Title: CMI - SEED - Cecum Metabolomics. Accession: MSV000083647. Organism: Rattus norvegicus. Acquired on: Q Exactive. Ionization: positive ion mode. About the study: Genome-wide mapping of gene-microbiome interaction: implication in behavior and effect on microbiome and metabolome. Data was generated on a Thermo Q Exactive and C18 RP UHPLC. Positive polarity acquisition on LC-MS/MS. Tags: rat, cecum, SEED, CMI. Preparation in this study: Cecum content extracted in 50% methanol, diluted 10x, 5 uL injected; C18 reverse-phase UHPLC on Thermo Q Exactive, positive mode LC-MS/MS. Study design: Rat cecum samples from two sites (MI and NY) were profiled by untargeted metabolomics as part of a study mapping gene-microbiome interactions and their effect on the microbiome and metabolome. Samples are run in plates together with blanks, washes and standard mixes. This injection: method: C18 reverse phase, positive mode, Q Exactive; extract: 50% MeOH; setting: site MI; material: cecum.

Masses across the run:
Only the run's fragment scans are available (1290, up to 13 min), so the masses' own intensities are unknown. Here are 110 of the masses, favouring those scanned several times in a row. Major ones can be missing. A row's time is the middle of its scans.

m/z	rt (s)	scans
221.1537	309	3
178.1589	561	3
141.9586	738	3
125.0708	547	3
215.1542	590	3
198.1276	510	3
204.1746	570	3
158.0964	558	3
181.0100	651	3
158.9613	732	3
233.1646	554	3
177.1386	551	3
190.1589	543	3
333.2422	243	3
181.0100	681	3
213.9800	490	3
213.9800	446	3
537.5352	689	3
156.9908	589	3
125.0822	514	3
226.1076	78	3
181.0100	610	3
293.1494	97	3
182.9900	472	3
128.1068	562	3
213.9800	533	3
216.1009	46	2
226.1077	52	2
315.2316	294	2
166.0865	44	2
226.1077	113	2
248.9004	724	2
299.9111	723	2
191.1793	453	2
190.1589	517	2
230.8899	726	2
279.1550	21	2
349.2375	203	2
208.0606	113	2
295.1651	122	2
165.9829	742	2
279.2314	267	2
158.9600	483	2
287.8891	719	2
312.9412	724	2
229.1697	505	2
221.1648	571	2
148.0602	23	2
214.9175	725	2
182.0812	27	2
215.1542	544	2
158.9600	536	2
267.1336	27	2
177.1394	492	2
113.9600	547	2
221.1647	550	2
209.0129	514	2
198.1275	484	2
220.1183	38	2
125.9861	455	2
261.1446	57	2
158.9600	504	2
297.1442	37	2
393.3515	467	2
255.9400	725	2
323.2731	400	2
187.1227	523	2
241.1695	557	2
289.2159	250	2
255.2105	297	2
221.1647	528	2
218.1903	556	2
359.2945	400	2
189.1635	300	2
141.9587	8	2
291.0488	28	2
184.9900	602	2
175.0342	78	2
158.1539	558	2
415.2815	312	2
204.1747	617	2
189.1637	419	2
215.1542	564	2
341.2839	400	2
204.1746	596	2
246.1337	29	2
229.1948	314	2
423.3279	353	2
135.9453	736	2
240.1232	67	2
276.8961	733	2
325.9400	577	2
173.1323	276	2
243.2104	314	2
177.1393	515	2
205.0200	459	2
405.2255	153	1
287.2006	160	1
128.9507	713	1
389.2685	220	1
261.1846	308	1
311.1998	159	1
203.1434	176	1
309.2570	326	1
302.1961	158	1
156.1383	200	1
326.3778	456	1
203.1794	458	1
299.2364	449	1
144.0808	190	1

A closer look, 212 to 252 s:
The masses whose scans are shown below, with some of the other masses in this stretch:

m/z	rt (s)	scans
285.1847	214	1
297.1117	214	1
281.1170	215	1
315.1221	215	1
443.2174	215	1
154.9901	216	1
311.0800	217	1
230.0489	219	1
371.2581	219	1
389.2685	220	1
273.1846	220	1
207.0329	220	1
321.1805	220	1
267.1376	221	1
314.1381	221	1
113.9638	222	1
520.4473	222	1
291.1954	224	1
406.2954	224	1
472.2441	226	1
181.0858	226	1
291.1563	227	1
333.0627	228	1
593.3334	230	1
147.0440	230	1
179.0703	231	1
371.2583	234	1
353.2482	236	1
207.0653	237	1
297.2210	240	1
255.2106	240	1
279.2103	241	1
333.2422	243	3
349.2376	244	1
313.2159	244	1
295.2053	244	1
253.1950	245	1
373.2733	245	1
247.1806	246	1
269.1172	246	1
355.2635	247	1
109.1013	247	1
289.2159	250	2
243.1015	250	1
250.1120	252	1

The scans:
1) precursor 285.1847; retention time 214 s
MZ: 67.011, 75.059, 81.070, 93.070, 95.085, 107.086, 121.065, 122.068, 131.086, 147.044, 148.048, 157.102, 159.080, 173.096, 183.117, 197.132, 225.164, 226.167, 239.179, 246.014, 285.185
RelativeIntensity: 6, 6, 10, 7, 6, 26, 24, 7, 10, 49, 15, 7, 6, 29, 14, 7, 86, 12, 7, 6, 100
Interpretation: Composition C19H25O2+; not identified further.
Peak assignments:
- 285.185 = precursor
- 239.179 = C18H23+
- 225.164 = C17H21+
- 197.132 = C15H17+
- 183.117 = C14H15+
- 173.096 = C12H13O+
- 159.080 = C11H11O+
- 147.044 = C9H7O2+
- 131.086 = C10H11+
- 121.065 = C8H9O+
- 107.086 = C8H11+
- 95.085 = C7H11+
- 93.070 = C7H9+
- 81.070 = C6H9+

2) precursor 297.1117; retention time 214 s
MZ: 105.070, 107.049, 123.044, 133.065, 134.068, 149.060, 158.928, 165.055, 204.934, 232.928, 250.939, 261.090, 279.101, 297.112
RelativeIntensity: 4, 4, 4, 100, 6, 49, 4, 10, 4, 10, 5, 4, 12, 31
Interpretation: Level 3: related to the [M+H-H2O]+ ion of Enterolactone, O=C1OCC(Cc2cccc(O)c2)C1Cc1cccc(O)c1, with +O (+15.9949 Da). Ion formula C18H17O4+. Reads as an extra oxygen (hydroxylated or oxidized form). The link is tentative.
Peak assignments:
- 297.112 = precursor
- 279.101 = C18H15O3+
- 261.090 = C18H13O2+
- 165.055 = C9H9O3+
- 149.060 = C9H9O2+
- 133.065 = C9H9O+
- 123.044 = C7H7O2+
- 107.049 = C7H7O+
- 105.070 = C8H9+

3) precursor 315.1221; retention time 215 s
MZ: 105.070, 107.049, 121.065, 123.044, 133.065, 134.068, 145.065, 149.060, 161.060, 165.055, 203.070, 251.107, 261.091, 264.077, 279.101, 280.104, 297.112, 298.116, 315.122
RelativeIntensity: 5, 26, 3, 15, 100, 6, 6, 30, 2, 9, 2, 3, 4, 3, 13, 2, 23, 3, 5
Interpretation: Ion C18H19O5+, likely [M+H]+ of C18H18O5; structure open. Class: Furanoid lignans.
Peak assignments:
- 315.122 = precursor
- 297.112 = C18H17O4+
- 279.101 = C18H15O3+
- 165.055 = C9H9O3+
- 149.060 = C9H9O2+
- 145.065 = C10H9O+
- 133.065 = C9H9O+
- 123.044 = C7H7O2+
- 107.049 = C7H7O+
- 105.070 = C8H9+
Structure candidates for C18H18O5 [M+H]+, most likely first:
- 5-Hydroxyenterolactone, O=C1OCC(Cc2cccc(O)c2)C1Cc1cc(O)cc(O)c1 26%
- 4'-Hydroxyenterolactone, O=C1OCC(Cc2ccc(O)c(O)c2)C1Cc1cccc(O)c1 10%
- 4-Hydroxyenterolactone, O=C1OCC(Cc2cccc(O)c2)C1Cc1ccc(O)c(O)c1 8%
- 6'-Hydroxyenterolactone, O=C1OCC(Cc2cc(O)ccc2O)C1Cc1cccc(O)c1 4%
- 6-Hydroxyenterolactone, O=C1OCC(Cc2cccc(O)c2)C1Cc1cc(O)ccc1O 4%
- none of these 48%

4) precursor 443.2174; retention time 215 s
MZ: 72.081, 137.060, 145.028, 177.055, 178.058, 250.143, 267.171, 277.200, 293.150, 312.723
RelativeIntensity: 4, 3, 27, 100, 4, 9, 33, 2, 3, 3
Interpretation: Composition C24H31N2O6+; not identified further. Class: Cinnamic acids and derivatives.
Peak assignments:
- 267.171 = C14H23N2O3+
- 250.143 = C14H20NO3+
- 177.055 = C10H9O3+
- 145.028 = C9H5O2+

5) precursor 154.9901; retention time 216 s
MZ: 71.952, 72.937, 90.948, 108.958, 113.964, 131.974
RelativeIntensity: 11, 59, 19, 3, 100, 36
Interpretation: Likely inorganic or metal-containing ion.

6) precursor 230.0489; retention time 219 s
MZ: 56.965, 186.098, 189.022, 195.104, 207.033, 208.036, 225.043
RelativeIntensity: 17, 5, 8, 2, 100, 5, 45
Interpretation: Likely siloxane background ion.

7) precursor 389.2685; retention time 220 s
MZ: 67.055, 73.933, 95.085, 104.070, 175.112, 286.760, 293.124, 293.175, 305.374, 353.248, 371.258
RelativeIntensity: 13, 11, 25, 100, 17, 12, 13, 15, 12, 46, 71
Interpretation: Composition C24H37O4+; not identified further. This scan alone may not settle the call.
Peak assignments:
- 371.258 = C24H35O3+
- 353.248 = C24H33O2+
- 293.175 = C17H25O4+
- 175.112 = C12H15O+
- 95.085 = C7H11+
- 67.055 = C5H7+
Structure candidates for C24H36O4 [M+H]+, most likely first:
- CC12CCC3C(CCC4(C)C(C5=CC(=O)OC5)CCC34O)C1(C)CCC(O)C2 8%
- CC12CCC(O)CC1CCC1C2CC(O)C2(C)C(C3=CC(=O)CC3)CCC12O 6%
- CC12CCC(O)CC1(O)CCC1C2CCC2(C)C(C3=CC(=O)CC3)CCC12O 3%
- none of these 83%

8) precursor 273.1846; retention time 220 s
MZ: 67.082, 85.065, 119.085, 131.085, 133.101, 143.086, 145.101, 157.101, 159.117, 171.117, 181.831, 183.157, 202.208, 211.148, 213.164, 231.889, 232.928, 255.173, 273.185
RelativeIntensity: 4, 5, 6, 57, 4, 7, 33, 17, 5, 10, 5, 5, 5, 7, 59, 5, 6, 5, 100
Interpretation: Composition C18H25O2+; not identified further.
Peak assignments:
- 273.185 = precursor
- 213.164 = C16H21+
- 211.148 = C16H19+
- 171.117 = C13H15+
- 159.117 = C12H15+
- 157.101 = C12H13+
- 145.101 = C11H13+
- 143.086 = C11H11+
- 133.101 = C10H13+
- 131.085 = C10H11+
- 119.085 = C9H11+
- 85.065 = C5H9O+

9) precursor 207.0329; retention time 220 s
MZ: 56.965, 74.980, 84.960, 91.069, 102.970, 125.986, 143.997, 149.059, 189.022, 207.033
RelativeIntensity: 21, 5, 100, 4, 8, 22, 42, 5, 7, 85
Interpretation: Likely inorganic or metal-containing ion.

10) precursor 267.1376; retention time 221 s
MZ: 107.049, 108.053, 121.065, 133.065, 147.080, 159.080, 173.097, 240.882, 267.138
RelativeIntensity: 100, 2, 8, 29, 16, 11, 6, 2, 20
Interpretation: Composition C18H19O2+; not identified further.
Peak assignments:
- 267.138 = precursor
- 173.097 = C12H13O+
- 159.080 = C11H11O+
- 147.080 = C10H11O+
- 133.065 = C9H9O+
- 121.065 = C8H9O+
- 107.049 = C7H7O+

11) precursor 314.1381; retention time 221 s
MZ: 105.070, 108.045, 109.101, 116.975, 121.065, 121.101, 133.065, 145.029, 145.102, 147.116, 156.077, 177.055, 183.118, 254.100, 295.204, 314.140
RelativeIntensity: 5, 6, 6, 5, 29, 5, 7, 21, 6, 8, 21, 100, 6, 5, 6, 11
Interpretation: Composition C18H20NO4+; not identified further. Class: Phenols.
Peak assignments:
- 314.140 = precursor
- 177.055 = C10H9O3+
- 147.116 = C11H15+
- 145.102 = C11H13+
- 145.029 = C9H5O2+
- 133.065 = C9H9O+
- 121.101 = C9H13+
- 121.065 = C8H9O+
- 109.101 = C8H13+
- 108.045 = C6H6NO+
- 105.070 = C8H9+

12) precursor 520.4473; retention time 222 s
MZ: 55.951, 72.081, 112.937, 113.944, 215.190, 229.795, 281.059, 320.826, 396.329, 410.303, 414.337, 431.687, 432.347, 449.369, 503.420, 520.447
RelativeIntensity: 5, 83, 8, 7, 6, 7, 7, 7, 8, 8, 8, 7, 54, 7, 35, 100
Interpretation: Ion C31H58N3O3+, likely [M+H]+ of C31H57N3O3; structure open. This scan alone may not settle the call.
Peak assignments:
- 520.447 = precursor
- 503.420 = C31H55N2O3+
- 432.347 = C27H46NO3+
- 72.081 = C4H10N+

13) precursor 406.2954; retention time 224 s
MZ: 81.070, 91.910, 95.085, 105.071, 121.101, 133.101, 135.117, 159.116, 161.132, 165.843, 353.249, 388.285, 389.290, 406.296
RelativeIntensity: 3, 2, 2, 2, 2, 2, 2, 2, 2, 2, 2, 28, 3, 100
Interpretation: Ion C24H40NO4+, likely [M+H]+ of C24H39NO4; structure open.
Peak assignments:
- 406.296 = precursor
- 388.285 = C24H38NO3+
- 353.249 = C24H33O2+
- 161.132 = C12H17+
- 159.116 = C12H15+
- 135.117 = C10H15+
- 133.101 = C10H13+
- 121.101 = C9H13+
- 105.071 = C8H9+
- 95.085 = C7H11+
- 81.070 = C6H9+
Structure candidates for C24H39NO4 [M+H]+, most likely first:
- CC(CCC(=O)O)C1CCC2C3NC(=O)CC4CC(O)CCC4(C)C3CCC12C 14%
- CC(CCC(=O)O)C1CCC2C3C(=NO)CC4CC(O)CCC4(C)C3CCC12C 10%
- CC(CCC(=O)O)C1CCC2C3CCC4CC(O)CCC4(C)C3CC(=O)NC12C 4%
- none of these 72%

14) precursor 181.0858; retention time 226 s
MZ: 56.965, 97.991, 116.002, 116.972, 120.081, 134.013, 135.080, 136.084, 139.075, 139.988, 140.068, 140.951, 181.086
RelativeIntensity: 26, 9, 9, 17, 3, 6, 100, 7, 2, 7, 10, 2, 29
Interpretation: Ion C10H13O3+, likely [M+H]+ of C10H12O3; structure open.
Peak assignments:
- 181.086 = precursor
- 135.080 = C9H11O+

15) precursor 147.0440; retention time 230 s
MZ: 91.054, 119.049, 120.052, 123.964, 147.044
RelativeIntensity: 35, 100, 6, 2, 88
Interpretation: Composition C9H7O2+; not identified further. May be an in-source fragment.
Peak assignments:
- 147.044 = precursor
- 119.049 = C8H7O+
- 91.054 = C7H7+

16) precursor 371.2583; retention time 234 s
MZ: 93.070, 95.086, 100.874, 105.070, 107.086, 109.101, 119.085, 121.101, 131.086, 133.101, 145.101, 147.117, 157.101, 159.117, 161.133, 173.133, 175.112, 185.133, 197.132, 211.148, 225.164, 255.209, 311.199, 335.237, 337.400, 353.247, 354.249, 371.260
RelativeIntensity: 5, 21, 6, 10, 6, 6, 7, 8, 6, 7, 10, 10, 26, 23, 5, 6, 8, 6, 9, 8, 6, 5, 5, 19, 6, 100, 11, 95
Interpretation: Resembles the [M+H-2H2O]+ spectrum of Muricholic acid (CC(CCC(=O)O)C1CCC2C3C(O)C(O)C4CC(O)CCC4(C)C3CCC12C, m/z 373.2737); the precursor differs by -H2. That gives C24H35O3+. The formula is firmer than the structure.
Peak assignments:
- 371.260 = precursor
- 353.247 = C24H33O2+
- 335.237 = C24H31O+
- 225.164 = C17H21+
- 211.148 = C16H19+
- 197.132 = C15H17+
- 185.133 = C14H17+
- 175.112 = C12H15O+
- 173.133 = C13H17+
- 161.133 = C12H17+
- 159.117 = C12H15+
- 157.101 = C12H13+
- 147.117 = C11H15+
- 145.101 = C11H13+
- 133.101 = C10H13+
- 131.086 = C10H11+
- 121.101 = C9H13+
- 119.085 = C9H11+
- 109.101 = C8H13+
- 107.086 = C8H11+
- 105.070 = C8H9+
- 95.086 = C7H11+
- 93.070 = C7H9+

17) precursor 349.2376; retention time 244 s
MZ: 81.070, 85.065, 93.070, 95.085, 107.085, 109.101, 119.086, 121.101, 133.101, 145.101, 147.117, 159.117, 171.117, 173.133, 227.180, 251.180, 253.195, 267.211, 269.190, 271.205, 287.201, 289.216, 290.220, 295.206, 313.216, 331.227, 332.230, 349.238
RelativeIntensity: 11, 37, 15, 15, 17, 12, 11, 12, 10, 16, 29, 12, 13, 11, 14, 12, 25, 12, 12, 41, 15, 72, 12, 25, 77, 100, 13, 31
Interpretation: Ion C21H33O4+, likely [M+H]+ of C21H32O4; structure open. Class: Steroids and steroid derivatives.
Peak assignments:
- 349.238 = precursor
- 331.227 = C21H31O3+
- 313.216 = C21H29O2+
- 295.206 = C21H27O+
- 289.216 = C19H29O2+
- 287.201 = C19H27O2+
- 271.205 = C19H27O+
- 269.190 = C19H25O+
- 267.211 = C20H27+
- 253.195 = C19H25+
- 251.180 = C19H23+
- 227.180 = C17H23+
- 173.133 = C13H17+
- 171.117 = C13H15+
- 159.117 = C12H15+
- 147.117 = C11H15+
- 145.101 = C11H13+
- 133.101 = C10H13+
- 121.101 = C9H13+
- 119.086 = C9H11+
- 109.101 = C8H13+
- 107.085 = C8H11+
- 95.085 = C7H11+
- 93.070 = C7H9+
- 85.065 = C5H9O+
- 81.070 = C6H9+
Structure candidates for C21H32O4 [M+H]+, most likely first:
- CC(=O)C1(O)CCC2C3CCC4CC(O)CCC4(C)C3C(=O)CC21C 35%
- CC(=O)C1CCC2C3CCC4CC(O)C(O)CC4(C)C3C(=O)CC12C 9%
- Alfadolone, CC12CC(=O)C3C(CCC4CC(O)CCC43C)C1CCC2C(=O)CO 8%
- CC(=O)C1CCC2C3CCC4CC(=O)C(O)(O)CC4(C)C3CCC12C 4%
- CC(=O)C1CCC2C3CCC4CC5(O)CCC4(C)C3(O5)C(O)CC12C 3%
- none of these 41%

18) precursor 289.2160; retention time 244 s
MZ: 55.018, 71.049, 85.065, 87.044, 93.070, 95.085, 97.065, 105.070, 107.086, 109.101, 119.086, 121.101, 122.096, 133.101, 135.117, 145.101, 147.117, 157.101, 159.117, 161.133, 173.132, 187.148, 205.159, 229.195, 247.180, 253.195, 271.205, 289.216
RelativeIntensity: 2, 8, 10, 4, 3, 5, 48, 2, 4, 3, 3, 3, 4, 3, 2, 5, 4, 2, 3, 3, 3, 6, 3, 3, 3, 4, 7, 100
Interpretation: Composition C19H29O2+; not identified further.
Peak assignments:
- 289.216 = precursor
- 271.205 = C19H27O+
- 253.195 = C19H25+
- 229.195 = C17H25+
- 205.159 = C14H21O+
- 187.148 = C14H19+
- 173.132 = C13H17+
- 161.133 = C12H17+
- 159.117 = C12H15+
- 157.101 = C12H13+
- 147.117 = C11H15+
- 145.101 = C11H13+
- 135.117 = C10H15+
- 133.101 = C10H13+
- 121.101 = C9H13+
- 119.086 = C9H11+
- 109.101 = C8H13+
- 107.086 = C8H11+
- 105.070 = C8H9+
- 97.065 = C6H9O+
- 95.085 = C7H11+
- 93.070 = C7H9+
- 87.044 = C4H7O2+
- 85.065 = C5H9O+
- 71.049 = C4H7O+
- 55.018 = C3H3O+

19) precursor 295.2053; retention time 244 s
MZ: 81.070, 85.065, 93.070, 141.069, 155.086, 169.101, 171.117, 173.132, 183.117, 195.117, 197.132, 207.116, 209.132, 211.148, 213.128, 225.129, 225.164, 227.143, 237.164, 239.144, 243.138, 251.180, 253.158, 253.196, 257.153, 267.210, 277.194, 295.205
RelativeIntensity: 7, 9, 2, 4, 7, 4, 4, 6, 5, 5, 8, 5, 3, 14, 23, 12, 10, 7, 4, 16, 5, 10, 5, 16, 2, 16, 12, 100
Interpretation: Composition C21H27O+; not identified further.
Peak assignments:
- 295.205 = precursor
- 277.194 = C21H25+
- 267.210 = C20H27+
- 253.196 = C19H25+
- 253.158 = C18H21O+
- 251.180 = C19H23+
- 239.144 = C17H19O+
- 237.164 = C18H21+
- 227.143 = C16H19O+
- 225.164 = C17H21+
- 213.128 = C15H17O+
- 211.148 = C16H19+
- 209.132 = C16H17+
- 207.116 = C16H15+
- 197.132 = C15H17+
- 195.117 = C15H15+
- 183.117 = C14H15+
- 173.132 = C13H17+
- 171.117 = C13H15+
- 169.101 = C13H13+
- 155.086 = C12H11+
- 141.069 = C11H9+
- 93.070 = C7H9+
- 85.065 = C5H9O+
- 81.070 = C6H9+

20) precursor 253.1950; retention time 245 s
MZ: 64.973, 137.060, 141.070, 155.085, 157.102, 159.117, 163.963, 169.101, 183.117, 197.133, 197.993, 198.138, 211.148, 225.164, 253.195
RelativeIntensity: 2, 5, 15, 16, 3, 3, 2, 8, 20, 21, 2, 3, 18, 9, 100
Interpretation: Composition C19H25+; not identified further.
Peak assignments:
- 253.195 = precursor
- 225.164 = C17H21+
- 211.148 = C16H19+
- 197.133 = C15H17+
- 183.117 = C14H15+
- 169.101 = C13H13+
- 159.117 = C12H15+
- 157.102 = C12H13+
- 155.085 = C12H11+
- 141.070 = C11H9+

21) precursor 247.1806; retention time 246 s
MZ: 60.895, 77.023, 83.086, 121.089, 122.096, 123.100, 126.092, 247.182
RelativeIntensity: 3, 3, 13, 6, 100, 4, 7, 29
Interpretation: Composition C15H23N2O+; not identified further.
Peak assignments:
- 247.182 = precursor
- 126.092 = C7H12NO+
- 122.096 = C8H12N+
- 83.086 = C6H11+

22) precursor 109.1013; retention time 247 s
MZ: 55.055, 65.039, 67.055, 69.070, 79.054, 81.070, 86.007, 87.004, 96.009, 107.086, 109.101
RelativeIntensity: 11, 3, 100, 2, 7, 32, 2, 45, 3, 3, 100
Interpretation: Composition C8H13+; not identified further.
Peak assignments:
- 109.101 = precursor
- 81.070 = C6H9+
- 79.054 = C6H7+
- 67.055 = C5H7+
- 55.055 = C4H7+

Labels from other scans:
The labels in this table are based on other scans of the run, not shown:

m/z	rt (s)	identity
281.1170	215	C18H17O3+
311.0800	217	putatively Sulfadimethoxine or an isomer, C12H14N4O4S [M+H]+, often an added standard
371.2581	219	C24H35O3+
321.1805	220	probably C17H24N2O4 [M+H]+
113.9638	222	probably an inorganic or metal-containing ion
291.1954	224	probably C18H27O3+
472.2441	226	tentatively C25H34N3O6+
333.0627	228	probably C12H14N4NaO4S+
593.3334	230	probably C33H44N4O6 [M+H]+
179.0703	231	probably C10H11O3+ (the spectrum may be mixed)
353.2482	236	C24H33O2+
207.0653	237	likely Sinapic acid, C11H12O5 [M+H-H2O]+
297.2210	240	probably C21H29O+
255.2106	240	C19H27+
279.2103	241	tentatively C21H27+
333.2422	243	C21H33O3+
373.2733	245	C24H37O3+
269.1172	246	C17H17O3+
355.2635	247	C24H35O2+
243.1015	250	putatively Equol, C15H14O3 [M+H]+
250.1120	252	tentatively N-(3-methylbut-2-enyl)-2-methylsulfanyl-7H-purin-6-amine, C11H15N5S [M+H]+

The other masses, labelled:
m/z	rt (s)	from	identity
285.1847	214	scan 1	C19H25O2+
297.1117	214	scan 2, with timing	probably [M+H-H2O]+ of the molecule that gives 315.1221 (C18H18O5)
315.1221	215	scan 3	probably C18H18O5 [M+H]+
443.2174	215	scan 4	C24H31N2O6+
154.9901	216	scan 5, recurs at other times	probably an inorganic or metal-containing ion (perhaps background, or a peak's tail)
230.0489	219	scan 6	probably a siloxane background ion
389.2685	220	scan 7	probably C24H37O4+
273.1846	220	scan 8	C18H25O2+
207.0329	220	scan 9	probably an inorganic or metal-containing ion
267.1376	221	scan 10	C18H19O2+
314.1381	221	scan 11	C18H20NO4+
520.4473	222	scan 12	probably C31H57N3O3 [M+H]+
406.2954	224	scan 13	probably C24H39NO4 [M+H]+
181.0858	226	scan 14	probably C10H12O3 [M+H]+
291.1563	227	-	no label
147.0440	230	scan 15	C9H7O2+
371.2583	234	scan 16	C24H35O3+
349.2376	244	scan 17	probably C21H32O4 [M+H]+
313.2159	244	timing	probably [M+H-2H2O]+ of the molecule that gives 349.2376 (C21H32O4)
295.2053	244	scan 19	C21H27O+
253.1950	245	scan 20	C19H25+
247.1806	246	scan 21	C15H23N2O+
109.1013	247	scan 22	C8H13+
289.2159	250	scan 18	C19H29O2+

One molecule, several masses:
- At 215 s, 2 masses probably come from one molecule, C18H18O5: 315.1221 [M+H]+ and 297.1117 [M+H-H2O]+.
- At 244 s, 2 masses probably come from one molecule, C21H32O4: 349.2376 [M+H]+ and 313.2159 [M+H-2H2O]+.